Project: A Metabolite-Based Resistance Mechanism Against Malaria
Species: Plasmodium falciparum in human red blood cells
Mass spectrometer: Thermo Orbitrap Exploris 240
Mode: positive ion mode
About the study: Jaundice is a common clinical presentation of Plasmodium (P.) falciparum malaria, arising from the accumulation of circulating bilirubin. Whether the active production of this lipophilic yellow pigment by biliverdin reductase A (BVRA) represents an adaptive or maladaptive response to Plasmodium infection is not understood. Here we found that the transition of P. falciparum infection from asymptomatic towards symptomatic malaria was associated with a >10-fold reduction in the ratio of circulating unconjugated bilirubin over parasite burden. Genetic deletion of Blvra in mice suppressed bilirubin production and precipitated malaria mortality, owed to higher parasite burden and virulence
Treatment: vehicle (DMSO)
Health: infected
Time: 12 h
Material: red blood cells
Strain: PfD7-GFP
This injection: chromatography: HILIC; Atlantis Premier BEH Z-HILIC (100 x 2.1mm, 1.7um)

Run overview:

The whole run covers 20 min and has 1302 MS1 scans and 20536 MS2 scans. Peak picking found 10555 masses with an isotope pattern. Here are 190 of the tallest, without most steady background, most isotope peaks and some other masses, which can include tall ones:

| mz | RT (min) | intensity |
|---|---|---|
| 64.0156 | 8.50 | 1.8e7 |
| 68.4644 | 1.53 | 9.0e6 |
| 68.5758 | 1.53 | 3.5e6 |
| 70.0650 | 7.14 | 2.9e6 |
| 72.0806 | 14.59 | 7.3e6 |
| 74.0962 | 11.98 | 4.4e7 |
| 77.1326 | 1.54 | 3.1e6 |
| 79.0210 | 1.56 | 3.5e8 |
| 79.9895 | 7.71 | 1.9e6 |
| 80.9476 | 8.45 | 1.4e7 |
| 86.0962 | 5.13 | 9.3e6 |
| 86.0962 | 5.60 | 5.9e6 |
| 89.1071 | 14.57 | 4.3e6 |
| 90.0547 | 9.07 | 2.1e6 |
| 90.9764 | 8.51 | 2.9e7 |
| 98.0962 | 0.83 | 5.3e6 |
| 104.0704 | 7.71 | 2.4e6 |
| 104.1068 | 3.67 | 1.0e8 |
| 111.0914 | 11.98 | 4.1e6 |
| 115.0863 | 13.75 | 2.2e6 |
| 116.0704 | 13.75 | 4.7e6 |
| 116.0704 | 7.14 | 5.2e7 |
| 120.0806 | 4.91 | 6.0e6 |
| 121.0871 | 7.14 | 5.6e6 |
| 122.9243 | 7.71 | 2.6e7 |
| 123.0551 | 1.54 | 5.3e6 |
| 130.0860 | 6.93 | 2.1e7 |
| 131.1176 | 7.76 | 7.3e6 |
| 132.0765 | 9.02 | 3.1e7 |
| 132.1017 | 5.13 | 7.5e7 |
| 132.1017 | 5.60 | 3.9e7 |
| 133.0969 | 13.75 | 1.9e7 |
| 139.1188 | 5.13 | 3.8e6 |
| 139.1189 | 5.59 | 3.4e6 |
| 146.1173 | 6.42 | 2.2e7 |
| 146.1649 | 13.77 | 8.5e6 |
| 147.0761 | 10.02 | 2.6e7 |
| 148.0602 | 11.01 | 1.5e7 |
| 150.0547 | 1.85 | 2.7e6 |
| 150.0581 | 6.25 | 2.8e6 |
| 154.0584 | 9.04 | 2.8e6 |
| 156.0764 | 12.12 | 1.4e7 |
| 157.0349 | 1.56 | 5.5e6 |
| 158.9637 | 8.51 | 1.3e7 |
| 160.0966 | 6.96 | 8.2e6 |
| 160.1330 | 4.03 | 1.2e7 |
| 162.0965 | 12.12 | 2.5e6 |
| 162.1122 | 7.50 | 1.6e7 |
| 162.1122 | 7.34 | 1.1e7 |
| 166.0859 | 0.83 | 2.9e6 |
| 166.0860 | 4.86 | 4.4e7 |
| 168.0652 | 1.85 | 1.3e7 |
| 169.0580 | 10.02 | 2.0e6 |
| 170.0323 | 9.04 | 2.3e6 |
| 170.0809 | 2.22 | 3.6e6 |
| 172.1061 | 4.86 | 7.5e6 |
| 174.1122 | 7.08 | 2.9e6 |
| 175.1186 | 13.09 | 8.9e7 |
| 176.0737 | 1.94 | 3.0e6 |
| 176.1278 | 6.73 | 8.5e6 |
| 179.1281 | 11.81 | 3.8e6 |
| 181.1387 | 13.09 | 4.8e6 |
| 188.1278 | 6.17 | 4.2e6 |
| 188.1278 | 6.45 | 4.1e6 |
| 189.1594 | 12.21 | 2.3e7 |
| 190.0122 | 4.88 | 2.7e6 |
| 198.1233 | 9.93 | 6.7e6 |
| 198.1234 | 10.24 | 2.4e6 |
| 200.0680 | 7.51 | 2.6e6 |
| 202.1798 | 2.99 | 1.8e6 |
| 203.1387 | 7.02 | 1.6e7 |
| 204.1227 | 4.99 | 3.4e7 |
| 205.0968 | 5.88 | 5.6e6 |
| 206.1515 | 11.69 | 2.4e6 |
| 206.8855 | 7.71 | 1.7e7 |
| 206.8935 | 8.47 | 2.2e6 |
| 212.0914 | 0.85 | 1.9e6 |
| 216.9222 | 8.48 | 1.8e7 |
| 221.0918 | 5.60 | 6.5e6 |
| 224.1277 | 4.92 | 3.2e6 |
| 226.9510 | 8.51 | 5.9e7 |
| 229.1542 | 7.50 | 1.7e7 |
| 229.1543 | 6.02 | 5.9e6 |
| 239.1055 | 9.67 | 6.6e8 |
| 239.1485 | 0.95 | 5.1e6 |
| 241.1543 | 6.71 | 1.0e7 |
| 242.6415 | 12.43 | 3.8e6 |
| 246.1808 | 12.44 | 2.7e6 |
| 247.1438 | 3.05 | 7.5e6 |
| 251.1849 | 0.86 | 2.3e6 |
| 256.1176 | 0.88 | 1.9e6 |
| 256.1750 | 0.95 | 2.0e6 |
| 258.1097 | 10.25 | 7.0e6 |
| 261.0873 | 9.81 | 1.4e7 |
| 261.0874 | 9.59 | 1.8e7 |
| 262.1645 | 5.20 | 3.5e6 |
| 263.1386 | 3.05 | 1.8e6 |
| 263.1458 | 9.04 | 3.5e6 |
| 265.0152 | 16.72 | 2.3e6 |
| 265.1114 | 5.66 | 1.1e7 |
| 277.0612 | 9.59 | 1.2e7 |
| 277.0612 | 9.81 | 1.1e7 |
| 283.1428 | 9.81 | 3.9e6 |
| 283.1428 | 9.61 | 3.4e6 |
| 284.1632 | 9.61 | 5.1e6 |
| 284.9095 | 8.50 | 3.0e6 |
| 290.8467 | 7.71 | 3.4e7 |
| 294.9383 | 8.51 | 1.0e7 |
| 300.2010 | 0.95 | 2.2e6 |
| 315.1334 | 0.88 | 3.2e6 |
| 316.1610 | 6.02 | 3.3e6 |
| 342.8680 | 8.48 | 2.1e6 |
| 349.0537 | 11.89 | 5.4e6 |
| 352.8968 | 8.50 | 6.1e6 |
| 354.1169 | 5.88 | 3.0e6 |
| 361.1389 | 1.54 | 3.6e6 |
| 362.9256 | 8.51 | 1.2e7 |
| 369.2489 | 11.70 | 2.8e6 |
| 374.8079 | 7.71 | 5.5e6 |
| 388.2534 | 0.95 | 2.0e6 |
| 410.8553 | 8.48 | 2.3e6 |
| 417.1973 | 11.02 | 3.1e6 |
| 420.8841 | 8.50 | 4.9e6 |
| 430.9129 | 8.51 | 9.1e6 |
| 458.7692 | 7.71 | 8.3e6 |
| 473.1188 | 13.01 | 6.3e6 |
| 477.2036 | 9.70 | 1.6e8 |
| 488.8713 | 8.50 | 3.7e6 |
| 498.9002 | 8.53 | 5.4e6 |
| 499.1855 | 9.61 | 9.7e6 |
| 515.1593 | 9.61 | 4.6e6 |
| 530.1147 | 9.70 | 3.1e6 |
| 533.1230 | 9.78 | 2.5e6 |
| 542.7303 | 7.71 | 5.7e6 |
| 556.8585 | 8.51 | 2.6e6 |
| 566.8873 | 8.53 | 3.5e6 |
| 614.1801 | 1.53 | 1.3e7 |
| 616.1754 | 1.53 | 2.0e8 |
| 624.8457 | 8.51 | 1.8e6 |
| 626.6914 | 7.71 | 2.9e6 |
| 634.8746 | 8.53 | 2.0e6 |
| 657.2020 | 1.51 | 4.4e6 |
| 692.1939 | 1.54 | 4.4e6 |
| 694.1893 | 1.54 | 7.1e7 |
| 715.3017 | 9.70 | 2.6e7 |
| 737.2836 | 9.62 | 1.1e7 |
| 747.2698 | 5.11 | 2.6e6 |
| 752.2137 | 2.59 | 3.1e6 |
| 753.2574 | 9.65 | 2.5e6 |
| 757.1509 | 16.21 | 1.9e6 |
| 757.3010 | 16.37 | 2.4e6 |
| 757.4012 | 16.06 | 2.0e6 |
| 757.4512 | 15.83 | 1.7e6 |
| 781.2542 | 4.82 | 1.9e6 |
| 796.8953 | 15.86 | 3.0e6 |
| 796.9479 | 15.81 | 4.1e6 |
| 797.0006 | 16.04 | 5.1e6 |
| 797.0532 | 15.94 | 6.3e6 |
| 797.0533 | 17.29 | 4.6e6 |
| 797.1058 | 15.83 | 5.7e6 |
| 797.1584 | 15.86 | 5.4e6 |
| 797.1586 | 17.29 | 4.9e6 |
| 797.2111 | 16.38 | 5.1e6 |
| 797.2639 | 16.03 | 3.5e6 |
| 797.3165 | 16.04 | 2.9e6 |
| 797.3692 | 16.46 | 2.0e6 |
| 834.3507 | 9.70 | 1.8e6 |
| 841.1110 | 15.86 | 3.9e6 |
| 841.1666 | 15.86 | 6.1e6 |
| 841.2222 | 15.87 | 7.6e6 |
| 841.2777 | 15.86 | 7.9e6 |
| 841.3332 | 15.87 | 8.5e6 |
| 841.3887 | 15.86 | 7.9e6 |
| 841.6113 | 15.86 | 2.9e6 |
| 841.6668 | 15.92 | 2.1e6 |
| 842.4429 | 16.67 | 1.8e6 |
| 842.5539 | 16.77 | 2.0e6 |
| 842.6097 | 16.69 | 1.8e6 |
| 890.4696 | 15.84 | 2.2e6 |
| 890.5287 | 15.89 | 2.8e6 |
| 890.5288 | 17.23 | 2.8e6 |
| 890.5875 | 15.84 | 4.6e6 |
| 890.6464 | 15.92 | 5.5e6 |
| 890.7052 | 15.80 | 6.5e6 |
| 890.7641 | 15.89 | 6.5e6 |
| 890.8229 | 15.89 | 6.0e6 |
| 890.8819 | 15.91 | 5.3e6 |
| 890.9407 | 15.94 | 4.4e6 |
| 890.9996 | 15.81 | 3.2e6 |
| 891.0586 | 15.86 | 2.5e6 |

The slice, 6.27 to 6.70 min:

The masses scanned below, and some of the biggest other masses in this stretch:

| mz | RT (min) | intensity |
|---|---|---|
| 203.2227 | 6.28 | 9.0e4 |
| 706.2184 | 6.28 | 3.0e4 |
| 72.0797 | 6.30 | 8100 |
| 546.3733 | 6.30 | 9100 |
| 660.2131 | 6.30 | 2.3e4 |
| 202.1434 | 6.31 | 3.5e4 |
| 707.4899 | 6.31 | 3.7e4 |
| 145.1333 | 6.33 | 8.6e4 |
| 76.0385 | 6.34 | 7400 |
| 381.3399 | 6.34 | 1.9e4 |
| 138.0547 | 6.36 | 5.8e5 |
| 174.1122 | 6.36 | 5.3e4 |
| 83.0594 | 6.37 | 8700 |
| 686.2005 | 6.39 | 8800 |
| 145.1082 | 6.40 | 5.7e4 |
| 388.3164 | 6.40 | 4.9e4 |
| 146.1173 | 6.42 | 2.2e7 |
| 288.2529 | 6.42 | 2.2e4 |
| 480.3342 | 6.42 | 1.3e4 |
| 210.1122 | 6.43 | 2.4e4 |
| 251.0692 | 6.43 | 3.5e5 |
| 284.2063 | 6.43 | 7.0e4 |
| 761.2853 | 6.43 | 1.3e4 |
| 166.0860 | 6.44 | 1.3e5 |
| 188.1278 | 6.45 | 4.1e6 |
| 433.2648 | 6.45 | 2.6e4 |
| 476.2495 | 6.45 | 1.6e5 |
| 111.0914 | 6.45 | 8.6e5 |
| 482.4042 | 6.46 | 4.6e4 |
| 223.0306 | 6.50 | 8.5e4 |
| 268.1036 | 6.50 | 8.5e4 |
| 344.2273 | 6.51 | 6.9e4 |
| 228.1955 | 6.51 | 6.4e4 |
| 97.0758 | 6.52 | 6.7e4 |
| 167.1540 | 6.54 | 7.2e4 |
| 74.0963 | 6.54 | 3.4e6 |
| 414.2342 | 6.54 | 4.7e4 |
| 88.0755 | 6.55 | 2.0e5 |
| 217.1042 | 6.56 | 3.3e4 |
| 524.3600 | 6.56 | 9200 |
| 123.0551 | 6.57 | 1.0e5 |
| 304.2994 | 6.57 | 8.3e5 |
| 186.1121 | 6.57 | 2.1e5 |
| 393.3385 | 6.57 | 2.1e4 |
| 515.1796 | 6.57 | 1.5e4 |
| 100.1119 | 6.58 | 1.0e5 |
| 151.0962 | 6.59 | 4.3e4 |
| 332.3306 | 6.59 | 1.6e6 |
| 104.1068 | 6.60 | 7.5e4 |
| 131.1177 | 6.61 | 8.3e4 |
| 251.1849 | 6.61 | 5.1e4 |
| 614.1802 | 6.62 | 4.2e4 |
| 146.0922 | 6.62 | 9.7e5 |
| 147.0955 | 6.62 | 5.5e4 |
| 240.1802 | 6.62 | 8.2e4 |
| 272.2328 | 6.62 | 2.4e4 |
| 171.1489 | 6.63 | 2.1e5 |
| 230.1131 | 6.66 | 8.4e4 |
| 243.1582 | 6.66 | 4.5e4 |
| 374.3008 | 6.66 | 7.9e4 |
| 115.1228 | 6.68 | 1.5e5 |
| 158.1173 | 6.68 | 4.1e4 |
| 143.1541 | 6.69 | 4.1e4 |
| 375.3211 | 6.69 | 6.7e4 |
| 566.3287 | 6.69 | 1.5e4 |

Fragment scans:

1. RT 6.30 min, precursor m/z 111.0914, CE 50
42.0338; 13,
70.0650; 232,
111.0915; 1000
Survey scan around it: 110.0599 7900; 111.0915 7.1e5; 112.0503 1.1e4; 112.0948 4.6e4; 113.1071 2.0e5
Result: The ion is C6H11N2+. Confidence 0.99.
Peak assignments:
42.0338 C2H4N+ (C4H7N lost)
70.0650 C4H8N+ (C2H3N lost)
111.0915 C6H11N2+ (precursor)

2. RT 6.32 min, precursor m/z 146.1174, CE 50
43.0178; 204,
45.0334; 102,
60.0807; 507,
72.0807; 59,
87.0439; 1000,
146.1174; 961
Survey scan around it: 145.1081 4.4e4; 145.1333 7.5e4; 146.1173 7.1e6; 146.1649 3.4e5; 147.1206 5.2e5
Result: The ion is C7H16NO2+. Confidence 1.00.
Peak assignments:
43.0178 C2H3O+
45.0334 C2H5O+
60.0807 C3H10N+ (C4H6O2 lost)
72.0807 C4H10N+ (C3H6O2 lost)
87.0439 C4H7O2+ (C3H9N lost)
146.1174 C7H16NO2+ (precursor)

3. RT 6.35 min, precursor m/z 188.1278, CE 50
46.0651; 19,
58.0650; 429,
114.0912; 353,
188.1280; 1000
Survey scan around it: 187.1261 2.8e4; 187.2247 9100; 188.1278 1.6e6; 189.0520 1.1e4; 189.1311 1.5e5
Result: C9H18NO3+; most likely C9H17NO3 as [M+H]+. No structure assigned. Confidence 0.85.
Peak assignments:
46.0651 C2H8N+
58.0650 C3H8N+
114.0912 C6H12NO+ (C3H6O2 lost)
188.1280 C9H18NO3+ (precursor)

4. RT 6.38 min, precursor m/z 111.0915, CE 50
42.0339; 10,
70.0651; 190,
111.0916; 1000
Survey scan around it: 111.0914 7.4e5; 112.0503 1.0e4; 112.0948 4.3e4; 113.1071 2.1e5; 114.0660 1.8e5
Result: The ion is C6H11N2+. A better scan would help confirm this. Confidence 0.97.
Peak assignments:
42.0339 C2H4N+ (C4H7N lost)
70.0651 C4H8N+ (C2H3N lost)
111.0916 C6H11N2+ (precursor)

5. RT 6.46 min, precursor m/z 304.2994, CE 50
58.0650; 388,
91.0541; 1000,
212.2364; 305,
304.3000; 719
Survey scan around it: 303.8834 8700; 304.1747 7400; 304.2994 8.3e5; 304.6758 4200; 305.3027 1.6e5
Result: [M]+ of C21H38N: Benzododecinium, CCCCCCCCCCCC[N+](C)(C)Cc1ccccc1, or an isomer much like it. Confidence 0.97.
Peak assignments:
58.0650 C3H8N+
91.0541 C7H7+
212.2364 C14H30N+ (C7H8 lost)
304.3000 C21H38N+ (precursor)

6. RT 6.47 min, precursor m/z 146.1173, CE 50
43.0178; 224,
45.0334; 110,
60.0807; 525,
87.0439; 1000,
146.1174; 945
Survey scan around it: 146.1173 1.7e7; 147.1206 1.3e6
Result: The ion is C7H16NO2+. Confidence 1.00.
Peak assignments:
43.0178 C2H3O+
45.0334 C2H5O+
60.0807 C3H10N+ (C4H6O2 lost)
87.0439 C4H7O2+ (C3H9N lost)
146.1174 C7H16NO2+ (precursor)

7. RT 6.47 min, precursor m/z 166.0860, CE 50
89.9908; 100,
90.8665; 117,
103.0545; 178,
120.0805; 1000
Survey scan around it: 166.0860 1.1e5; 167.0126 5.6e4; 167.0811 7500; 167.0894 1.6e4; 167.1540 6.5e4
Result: C9H12NO2+; most likely C9H11NO2 as [M+H]+. No structure assigned. Confidence 0.96.
Peak assignments:
103.0545 C8H7+ (CH5NO2 lost)
120.0805 C8H10N+ (CH2O2 lost)
Candidates for C9H11NO2 [M+H]+, with the chance of each:
Phenylalanine, NC(Cc1ccccc1)C(=O)O 0.37
not listed 0.63

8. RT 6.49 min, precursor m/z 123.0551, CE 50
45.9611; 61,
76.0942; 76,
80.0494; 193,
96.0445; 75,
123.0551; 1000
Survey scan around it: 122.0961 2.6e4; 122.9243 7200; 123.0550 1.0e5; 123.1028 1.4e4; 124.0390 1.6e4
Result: C6H7N2O+; most likely C6H6N2O as [M+H]+. No structure assigned. Confidence 0.98.
Peak assignments:
80.0494 C5H6N+ (HNCO lost)
96.0445 C5H6NO+ (HCN lost)
123.0551 C6H7N2O+ (precursor)

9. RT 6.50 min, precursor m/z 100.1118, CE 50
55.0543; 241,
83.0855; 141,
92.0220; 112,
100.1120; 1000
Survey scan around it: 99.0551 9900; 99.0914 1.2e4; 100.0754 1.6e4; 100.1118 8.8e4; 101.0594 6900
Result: The ion is C6H14N+. Confidence 1.00.
Peak assignments:
55.0543 C4H7+ (C2H7N lost)
83.0855 C6H11+ (NH3 lost)
100.1120 C6H14N+ (precursor)

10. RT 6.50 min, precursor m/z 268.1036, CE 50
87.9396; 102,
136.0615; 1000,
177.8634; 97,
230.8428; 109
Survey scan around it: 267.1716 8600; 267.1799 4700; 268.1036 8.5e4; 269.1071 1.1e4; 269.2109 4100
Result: The ion is C10H14N5O4+. Confidence 0.97.
Peak assignments:
136.0615 C5H6N5+
Candidates for C10H13N5O4 [M+H]+, with the chance of each:
2-(hydroxymethyl)-5-(2-imino-1H-purin-9-yl)oxolane-3,4-diol, N=c1nc2c(c[nH]1)ncn2C1OC(CO)C(O)C1O 0.24
Adenosine, Nc1ncnc2c1ncn2C1OC(CO)C(O)C1O 0.06
2-(6-aminopurin-9-yl)oxane-3,4,5-triol, Nc1ncnc2c1ncn2C1OCC(O)C(O)C1O 0.05
not listed 0.65

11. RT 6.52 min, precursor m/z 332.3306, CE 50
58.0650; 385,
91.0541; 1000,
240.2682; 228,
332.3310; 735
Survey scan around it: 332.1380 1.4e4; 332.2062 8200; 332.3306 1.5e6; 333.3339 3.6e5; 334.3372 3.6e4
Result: The ion is C23H42N+. Confidence 1.00. Class: Benzene and substituted derivatives.
Peak assignments:
58.0650 C3H8N+
91.0541 C7H7+
240.2682 C16H34N+ (C7H8 lost)
332.3310 C23H42N+ (precursor)

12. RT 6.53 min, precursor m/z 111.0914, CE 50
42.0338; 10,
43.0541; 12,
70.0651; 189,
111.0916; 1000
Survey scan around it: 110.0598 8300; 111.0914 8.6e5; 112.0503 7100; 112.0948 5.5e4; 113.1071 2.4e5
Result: The ion is C6H11N2+. Confidence 0.99.
Peak assignments:
42.0338 C2H4N+ (C4H7N lost)
43.0541 C3H7+ (C3H4N2 lost)
70.0651 C4H8N+ (C2H3N lost)
111.0916 C6H11N2+ (precursor)

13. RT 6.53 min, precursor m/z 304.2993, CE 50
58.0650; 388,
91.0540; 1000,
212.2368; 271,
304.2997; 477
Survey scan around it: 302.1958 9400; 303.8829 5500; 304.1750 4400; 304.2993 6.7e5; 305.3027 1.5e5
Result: [M]+ of C21H38N: Benzododecinium, CCCCCCCCCCCC[N+](C)(C)Cc1ccccc1, or an isomer much like it. Confidence 0.97.
Peak assignments:
58.0650 C3H8N+
91.0540 C7H7+
212.2368 C14H30N+ (C7H8 lost)
304.2997 C21H38N+ (precursor)

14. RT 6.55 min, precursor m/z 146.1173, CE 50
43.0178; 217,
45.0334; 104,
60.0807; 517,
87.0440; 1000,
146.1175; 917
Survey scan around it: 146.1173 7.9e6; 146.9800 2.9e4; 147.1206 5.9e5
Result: The ion is C7H16NO2+. Confidence 1.00.
Peak assignments:
43.0178 C2H3O+
45.0334 C2H5O+
60.0807 C3H10N+ (C4H6O2 lost)
87.0440 C4H7O2+ (C3H9N lost)
146.1175 C7H16NO2+ (precursor)

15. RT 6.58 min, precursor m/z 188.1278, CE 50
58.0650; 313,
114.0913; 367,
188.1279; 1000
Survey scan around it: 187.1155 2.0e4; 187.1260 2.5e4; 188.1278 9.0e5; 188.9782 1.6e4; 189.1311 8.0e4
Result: The ion is C9H18NO3+. Confidence 0.99.
Peak assignments:
58.0650 C3H8N+
114.0913 C6H12NO+ (C3H6O2 lost)
188.1279 C9H18NO3+ (precursor)

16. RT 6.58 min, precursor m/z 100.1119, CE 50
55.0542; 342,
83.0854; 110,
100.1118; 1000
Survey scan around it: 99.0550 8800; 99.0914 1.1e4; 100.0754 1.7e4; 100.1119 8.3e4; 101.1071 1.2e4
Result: The ion is C6H14N+. Confidence 1.00.
Peak assignments:
55.0542 C4H7+ (C2H7N lost)
83.0854 C6H11+ (NH3 lost)
100.1118 C6H14N+ (precursor)

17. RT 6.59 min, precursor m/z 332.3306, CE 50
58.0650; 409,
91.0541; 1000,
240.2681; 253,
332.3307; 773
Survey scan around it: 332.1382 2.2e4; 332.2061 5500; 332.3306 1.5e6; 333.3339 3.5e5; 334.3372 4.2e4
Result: The ion is C23H42N+. Confidence 1.00.
Peak assignments:
58.0650 C3H8N+
91.0541 C7H7+
240.2681 C16H34N+ (C7H8 lost)
332.3307 C23H42N+ (precursor)

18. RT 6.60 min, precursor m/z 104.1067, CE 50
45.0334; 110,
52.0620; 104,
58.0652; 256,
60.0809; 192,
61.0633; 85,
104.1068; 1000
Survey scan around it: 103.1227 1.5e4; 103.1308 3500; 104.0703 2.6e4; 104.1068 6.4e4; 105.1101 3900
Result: The ion is C5H14NO+. Confidence 1.00. Class: Organonitrogen compounds.
Peak assignments:
45.0334 C2H5O+ (C3H9N lost)
58.0652 C3H8N+ (C2H6O lost)
60.0809 C3H10N+ (C2H4O lost)
104.1068 C5H14NO+ (precursor)

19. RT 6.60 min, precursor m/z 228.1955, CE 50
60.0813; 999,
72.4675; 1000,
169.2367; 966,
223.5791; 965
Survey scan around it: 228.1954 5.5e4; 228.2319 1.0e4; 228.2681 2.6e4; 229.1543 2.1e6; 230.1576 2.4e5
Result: The ion is C13H26NO2+. A better scan would help confirm this. Much of the strong signal is not assigned to this ion.

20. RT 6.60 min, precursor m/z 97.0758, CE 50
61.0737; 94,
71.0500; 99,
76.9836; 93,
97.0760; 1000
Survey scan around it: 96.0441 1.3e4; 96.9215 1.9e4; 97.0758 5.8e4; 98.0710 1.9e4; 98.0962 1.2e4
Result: Tentative composition C5H9N2+. A better scan would help confirm this.

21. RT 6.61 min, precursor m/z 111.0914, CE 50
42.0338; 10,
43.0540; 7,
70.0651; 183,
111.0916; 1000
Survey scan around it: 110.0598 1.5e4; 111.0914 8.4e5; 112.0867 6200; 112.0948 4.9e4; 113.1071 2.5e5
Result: The ion is C6H11N2+. Confidence 0.99.
Peak assignments:
42.0338 C2H4N+ (C4H7N lost)
43.0540 C3H7+ (C3H4N2 lost)
70.0651 C4H8N+ (C2H3N lost)
111.0916 C6H11N2+ (precursor)

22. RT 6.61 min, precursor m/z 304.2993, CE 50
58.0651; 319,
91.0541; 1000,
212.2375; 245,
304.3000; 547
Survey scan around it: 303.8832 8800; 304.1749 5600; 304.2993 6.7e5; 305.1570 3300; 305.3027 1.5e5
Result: [M]+ of C21H38N: Benzododecinium, CCCCCCCCCCCC[N+](C)(C)Cc1ccccc1, or an isomer much like it. Confidence 0.97.
Peak assignments:
58.0651 C3H8N+
91.0541 C7H7+
212.2375 C14H30N+ (C7H8 lost)
304.3000 C21H38N+ (precursor)

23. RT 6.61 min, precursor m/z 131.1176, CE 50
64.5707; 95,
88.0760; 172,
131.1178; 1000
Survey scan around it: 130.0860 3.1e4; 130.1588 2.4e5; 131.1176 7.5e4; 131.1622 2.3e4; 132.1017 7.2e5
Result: C6H15N2O+; most likely C6H14N2O as [M+H]+. No structure assigned. A better scan would help confirm this. Confidence 0.79.
Peak assignments:
88.0760 C4H10NO+ (C2H5N lost)
131.1178 C6H15N2O+ (precursor)

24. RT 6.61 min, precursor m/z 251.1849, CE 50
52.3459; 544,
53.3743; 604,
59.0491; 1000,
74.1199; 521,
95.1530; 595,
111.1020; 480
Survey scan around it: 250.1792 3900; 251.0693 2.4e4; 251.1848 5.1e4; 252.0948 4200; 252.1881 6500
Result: The ion is C12H27O5+. A better scan would help confirm this. Much of the strong signal is not assigned to this ion.

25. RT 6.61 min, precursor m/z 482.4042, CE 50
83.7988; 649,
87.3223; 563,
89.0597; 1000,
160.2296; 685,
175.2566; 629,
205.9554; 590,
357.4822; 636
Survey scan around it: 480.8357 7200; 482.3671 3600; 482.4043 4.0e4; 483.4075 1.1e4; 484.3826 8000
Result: Tentative composition C25H56NO7+. A better scan would help confirm this. Much of the strong signal is not assigned to this ion.

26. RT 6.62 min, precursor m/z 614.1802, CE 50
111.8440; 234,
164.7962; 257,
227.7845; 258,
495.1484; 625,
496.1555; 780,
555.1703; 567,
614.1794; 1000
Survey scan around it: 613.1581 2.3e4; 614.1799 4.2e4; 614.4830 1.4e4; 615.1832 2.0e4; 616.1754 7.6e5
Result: Best formula C24H26F3N7O9 as [M+H]+; not identified further.
Peak assignments:
495.1484 C22H22F3N4O6+
496.1555 C20H21F3N7O5+
614.1794 C24H27F3N7O9+ (precursor)

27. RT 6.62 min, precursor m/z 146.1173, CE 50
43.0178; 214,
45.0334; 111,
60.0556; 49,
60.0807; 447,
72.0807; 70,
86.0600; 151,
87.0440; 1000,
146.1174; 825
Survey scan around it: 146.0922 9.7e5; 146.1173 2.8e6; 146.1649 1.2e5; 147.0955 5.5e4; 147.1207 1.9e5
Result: The ion is C7H16NO2+. Confidence 1.00.
Peak assignments:
43.0178 C2H3O+
45.0334 C2H5O+
60.0807 C3H10N+ (C4H6O2 lost)
72.0807 C4H10N+ (C3H6O2 lost)
86.0600 C4H8NO+ (C3H8O lost)
87.0440 C4H7O2+ (C3H9N lost)
146.1174 C7H16NO2+ (precursor)

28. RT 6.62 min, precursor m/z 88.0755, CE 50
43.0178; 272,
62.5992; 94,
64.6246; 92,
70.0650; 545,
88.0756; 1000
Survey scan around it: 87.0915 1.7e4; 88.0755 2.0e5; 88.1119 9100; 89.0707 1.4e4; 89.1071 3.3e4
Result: C4H10NO+; most likely C4H9NO as [M+H]+. No structure assigned. Confidence 0.88.
Peak assignments:
43.0178 C2H3O+ (C2H7N lost)
70.0650 C4H8N+ (H2O lost)
88.0756 C4H10NO+ (precursor)
Candidates for C4H9NO [M+H]+, with the chance of each:
Dimethylacetamide, CC(=O)N(C)C 0.12
3-aminobutan-2-one, CC(=O)C(C)N 0.07
pyrrolidin-3-ol, OC1CCNC1 0.04
2-(1-Aziridinyl)ethanol, OCCN1CC1 0.03
not listed 0.74

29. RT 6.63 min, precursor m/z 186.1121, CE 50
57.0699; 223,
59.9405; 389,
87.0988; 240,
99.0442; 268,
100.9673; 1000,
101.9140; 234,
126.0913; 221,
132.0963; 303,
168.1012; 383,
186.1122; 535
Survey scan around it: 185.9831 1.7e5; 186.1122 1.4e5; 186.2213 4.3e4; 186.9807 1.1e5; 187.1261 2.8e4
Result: The ion is C9H16NO3+. A better scan would help confirm this. Much of the strong signal is not assigned to this ion. The spectrum may be mixed.

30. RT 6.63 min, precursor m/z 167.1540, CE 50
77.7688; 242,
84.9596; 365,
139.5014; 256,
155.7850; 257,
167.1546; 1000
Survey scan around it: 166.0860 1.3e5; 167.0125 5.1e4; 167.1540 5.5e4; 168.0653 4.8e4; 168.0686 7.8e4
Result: Tentative composition C10H19N2+. A better scan would help confirm this. Much of the strong signal is not assigned to this ion. The spectrum may be mixed.

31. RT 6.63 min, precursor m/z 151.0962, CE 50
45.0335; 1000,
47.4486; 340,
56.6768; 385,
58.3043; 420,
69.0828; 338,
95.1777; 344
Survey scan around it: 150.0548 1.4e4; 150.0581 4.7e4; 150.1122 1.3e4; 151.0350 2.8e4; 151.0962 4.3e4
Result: The ion is C6H15O4+. Much of the strong signal is not assigned to this ion.

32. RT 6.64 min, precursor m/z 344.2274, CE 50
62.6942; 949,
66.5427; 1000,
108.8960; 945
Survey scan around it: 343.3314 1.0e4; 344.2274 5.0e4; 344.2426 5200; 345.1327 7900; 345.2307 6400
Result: Tentative composition C14H34NO8+. A better scan would help confirm this. Much of the strong signal is not assigned to this ion.

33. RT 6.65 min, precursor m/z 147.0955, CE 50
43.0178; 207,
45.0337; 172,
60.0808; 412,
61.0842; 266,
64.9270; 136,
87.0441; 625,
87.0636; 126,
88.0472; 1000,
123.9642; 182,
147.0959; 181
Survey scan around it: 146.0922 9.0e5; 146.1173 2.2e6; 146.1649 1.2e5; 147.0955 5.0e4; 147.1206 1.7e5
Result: The ion is C5H12N3O2+. The selected precursor is its M+1 isotope peak. The spectrum may be mixed.

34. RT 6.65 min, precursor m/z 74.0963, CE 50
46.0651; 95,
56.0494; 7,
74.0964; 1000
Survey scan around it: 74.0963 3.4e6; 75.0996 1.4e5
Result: The ion is C4H12N+. Confidence 1.00.
Peak assignments:
46.0651 C2H8N+ (C2H4 lost)
74.0964 C4H12N+ (precursor)

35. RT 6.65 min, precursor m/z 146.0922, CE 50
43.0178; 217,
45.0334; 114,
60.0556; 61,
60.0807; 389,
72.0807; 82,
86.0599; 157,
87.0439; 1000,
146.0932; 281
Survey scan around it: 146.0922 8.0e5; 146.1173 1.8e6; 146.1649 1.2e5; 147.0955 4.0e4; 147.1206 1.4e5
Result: C5H11N3O2, [M+H]+: 4-guanidinobutanoic acid or an isomer (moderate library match). C(=N)(N)NCCCC(=O)O.
Peak assignments:
43.0178 C2H3O+
45.0334 C2H5O+
72.0807 C4H10N+ (CH2N2O2 lost)
86.0599 C4H8NO+ (CH4N2O lost)
87.0439 C4H7O2+ (CH5N3 lost)
146.0932 C5H12N3O2+ (precursor)

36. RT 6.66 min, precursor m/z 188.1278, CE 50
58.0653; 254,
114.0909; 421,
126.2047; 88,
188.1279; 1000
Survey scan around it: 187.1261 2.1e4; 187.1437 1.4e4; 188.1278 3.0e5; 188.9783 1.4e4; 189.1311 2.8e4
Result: The ion is C9H18NO3+. Confidence 0.99.
Peak assignments:
58.0653 C3H8N+
114.0909 C6H12NO+ (C3H6O2 lost)
188.1279 C9H18NO3+ (precursor)

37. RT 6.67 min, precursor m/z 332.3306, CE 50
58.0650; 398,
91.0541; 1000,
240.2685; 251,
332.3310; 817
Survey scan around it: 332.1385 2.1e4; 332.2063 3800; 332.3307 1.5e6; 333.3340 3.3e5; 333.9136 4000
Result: [M]+ of C23H42N: Benzyl-dimethyl-tetradecylammonium, CCCCCCCCCCCCCC[N+](C)(C)Cc1ccccc1, or an isomer much like it. Confidence 0.97. Class: Benzene and substituted derivatives.
Peak assignments:
58.0650 C3H8N+
91.0541 C7H7+
240.2685 C16H34N+ (C7H8 lost)
332.3310 C23H42N+ (precursor)

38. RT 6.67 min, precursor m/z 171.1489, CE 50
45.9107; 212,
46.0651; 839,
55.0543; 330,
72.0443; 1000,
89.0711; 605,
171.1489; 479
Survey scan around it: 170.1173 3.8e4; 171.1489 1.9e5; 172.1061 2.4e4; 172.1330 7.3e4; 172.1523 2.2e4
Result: C9H18N2O, seen as [M+H]+; assigned to 3-Cyclohexyl-1,1-dimethylurea, CN(C)C(=O)NC1CCCCC1. Confidence 0.91.
Peak assignments:
46.0651 C2H8N+
55.0543 C4H7+
72.0443 C3H6NO+ (C6H13N lost)
89.0711 C3H9N2O+ (C6H10 lost)
171.1489 C9H19N2O+ (precursor)
Candidates for C9H18N2O [M+H]+, with the chance of each:
3-Cyclohexyl-1,1-dimethylurea, CN(C)C(=O)NC1CCCCC1 0.91
not listed 0.09

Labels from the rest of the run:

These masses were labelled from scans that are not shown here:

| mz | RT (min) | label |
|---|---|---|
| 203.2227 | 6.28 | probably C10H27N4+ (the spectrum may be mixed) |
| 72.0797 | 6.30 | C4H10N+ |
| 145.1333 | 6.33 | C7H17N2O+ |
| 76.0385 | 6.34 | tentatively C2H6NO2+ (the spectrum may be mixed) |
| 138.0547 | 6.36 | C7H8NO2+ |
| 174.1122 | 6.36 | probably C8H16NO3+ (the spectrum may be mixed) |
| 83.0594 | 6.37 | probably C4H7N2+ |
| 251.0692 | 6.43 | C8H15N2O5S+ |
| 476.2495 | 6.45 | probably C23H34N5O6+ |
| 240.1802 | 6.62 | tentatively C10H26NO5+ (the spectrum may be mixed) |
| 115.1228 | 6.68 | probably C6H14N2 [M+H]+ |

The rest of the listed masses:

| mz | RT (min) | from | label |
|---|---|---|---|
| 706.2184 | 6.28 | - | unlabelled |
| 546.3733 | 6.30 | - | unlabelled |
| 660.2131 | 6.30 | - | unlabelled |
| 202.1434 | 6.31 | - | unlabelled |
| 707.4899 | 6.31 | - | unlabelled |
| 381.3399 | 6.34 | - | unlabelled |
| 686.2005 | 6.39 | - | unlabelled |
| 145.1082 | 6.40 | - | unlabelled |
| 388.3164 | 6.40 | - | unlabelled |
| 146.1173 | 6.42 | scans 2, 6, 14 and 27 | C7H16NO2+ |
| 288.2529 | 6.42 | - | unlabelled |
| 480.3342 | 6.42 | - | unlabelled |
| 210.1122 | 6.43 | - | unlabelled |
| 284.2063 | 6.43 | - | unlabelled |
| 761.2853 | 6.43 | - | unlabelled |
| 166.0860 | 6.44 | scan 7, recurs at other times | probably C9H11NO2 [M+H]+ (perhaps background, or a peak's tail) |
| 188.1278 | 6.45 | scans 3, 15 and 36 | probably C9H17NO3 [M+H]+ |
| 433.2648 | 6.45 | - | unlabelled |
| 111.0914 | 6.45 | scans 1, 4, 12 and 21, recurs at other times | C6H11N2+ (perhaps background, or a peak's tail) |
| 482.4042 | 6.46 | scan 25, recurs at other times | tentatively C25H56NO7+ (the spectrum may be mixed) (perhaps background, or a peak's tail) |
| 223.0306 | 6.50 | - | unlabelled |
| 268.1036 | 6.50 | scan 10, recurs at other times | C10H14N5O4+ (perhaps background, or a peak's tail) |
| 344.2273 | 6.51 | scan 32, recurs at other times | tentatively C14H34NO8+ (the spectrum may be mixed) (perhaps background, or a peak's tail) |
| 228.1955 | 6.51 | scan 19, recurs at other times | probably C13H26NO2+ (the spectrum may be mixed) (perhaps background, or a peak's tail) |
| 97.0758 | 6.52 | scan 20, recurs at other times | tentatively C5H9N2+ (perhaps background, or a peak's tail) |
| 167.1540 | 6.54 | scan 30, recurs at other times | tentatively C10H19N2+ (the spectrum may be mixed) (perhaps background, or a peak's tail) |
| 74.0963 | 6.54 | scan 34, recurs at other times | C4H12N+ (perhaps background, or a peak's tail) |
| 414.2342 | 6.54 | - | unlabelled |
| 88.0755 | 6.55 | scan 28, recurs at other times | probably C4H9NO [M+H]+ (perhaps background, or a peak's tail) |
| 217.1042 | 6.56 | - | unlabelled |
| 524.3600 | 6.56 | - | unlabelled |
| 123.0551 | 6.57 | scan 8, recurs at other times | probably C6H6N2O [M+H]+ (perhaps background, or a peak's tail) |
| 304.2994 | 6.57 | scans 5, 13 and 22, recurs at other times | Benzododecinium or an isomer, C21H38N [M]+, usually a lab contaminant (perhaps background, or a peak's tail) |
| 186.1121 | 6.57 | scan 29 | probably C9H16NO3+ (the spectrum may be mixed) |
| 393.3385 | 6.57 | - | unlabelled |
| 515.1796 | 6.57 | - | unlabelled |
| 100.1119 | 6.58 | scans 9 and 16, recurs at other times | C6H14N+ (perhaps background, or a peak's tail) |
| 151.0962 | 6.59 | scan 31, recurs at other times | probably C6H15O4+ (the spectrum may be mixed) (perhaps background, or a peak's tail) |
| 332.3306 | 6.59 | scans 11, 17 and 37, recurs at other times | Benzyl-dimethyl-tetradecylammonium or an isomer, C23H42N [M]+, usually a lab contaminant (perhaps background, or a peak's tail) |
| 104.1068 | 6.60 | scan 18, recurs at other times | C5H14NO+ (perhaps background, or a peak's tail) |
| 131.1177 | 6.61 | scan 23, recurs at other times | probably C6H14N2O [M+H]+ (perhaps background, or a peak's tail) |
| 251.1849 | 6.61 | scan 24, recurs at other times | probably C12H27O5+ (the spectrum may be mixed) (perhaps background, or a peak's tail) |
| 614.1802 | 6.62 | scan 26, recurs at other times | probably C24H26F3N7O9 [M+H]+ (perhaps background, or a peak's tail) |
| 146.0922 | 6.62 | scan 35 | tentatively 4-guanidinobutanoic acid or an isomer, C5H11N3O2 [M+H]+ |
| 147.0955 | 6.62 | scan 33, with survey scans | probably an isotope peak of 146.0922 |
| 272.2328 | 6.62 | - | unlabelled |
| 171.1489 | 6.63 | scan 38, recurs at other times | 3-Cyclohexyl-1,1-dimethylurea, C9H18N2O [M+H]+ (perhaps background, or a peak's tail) |
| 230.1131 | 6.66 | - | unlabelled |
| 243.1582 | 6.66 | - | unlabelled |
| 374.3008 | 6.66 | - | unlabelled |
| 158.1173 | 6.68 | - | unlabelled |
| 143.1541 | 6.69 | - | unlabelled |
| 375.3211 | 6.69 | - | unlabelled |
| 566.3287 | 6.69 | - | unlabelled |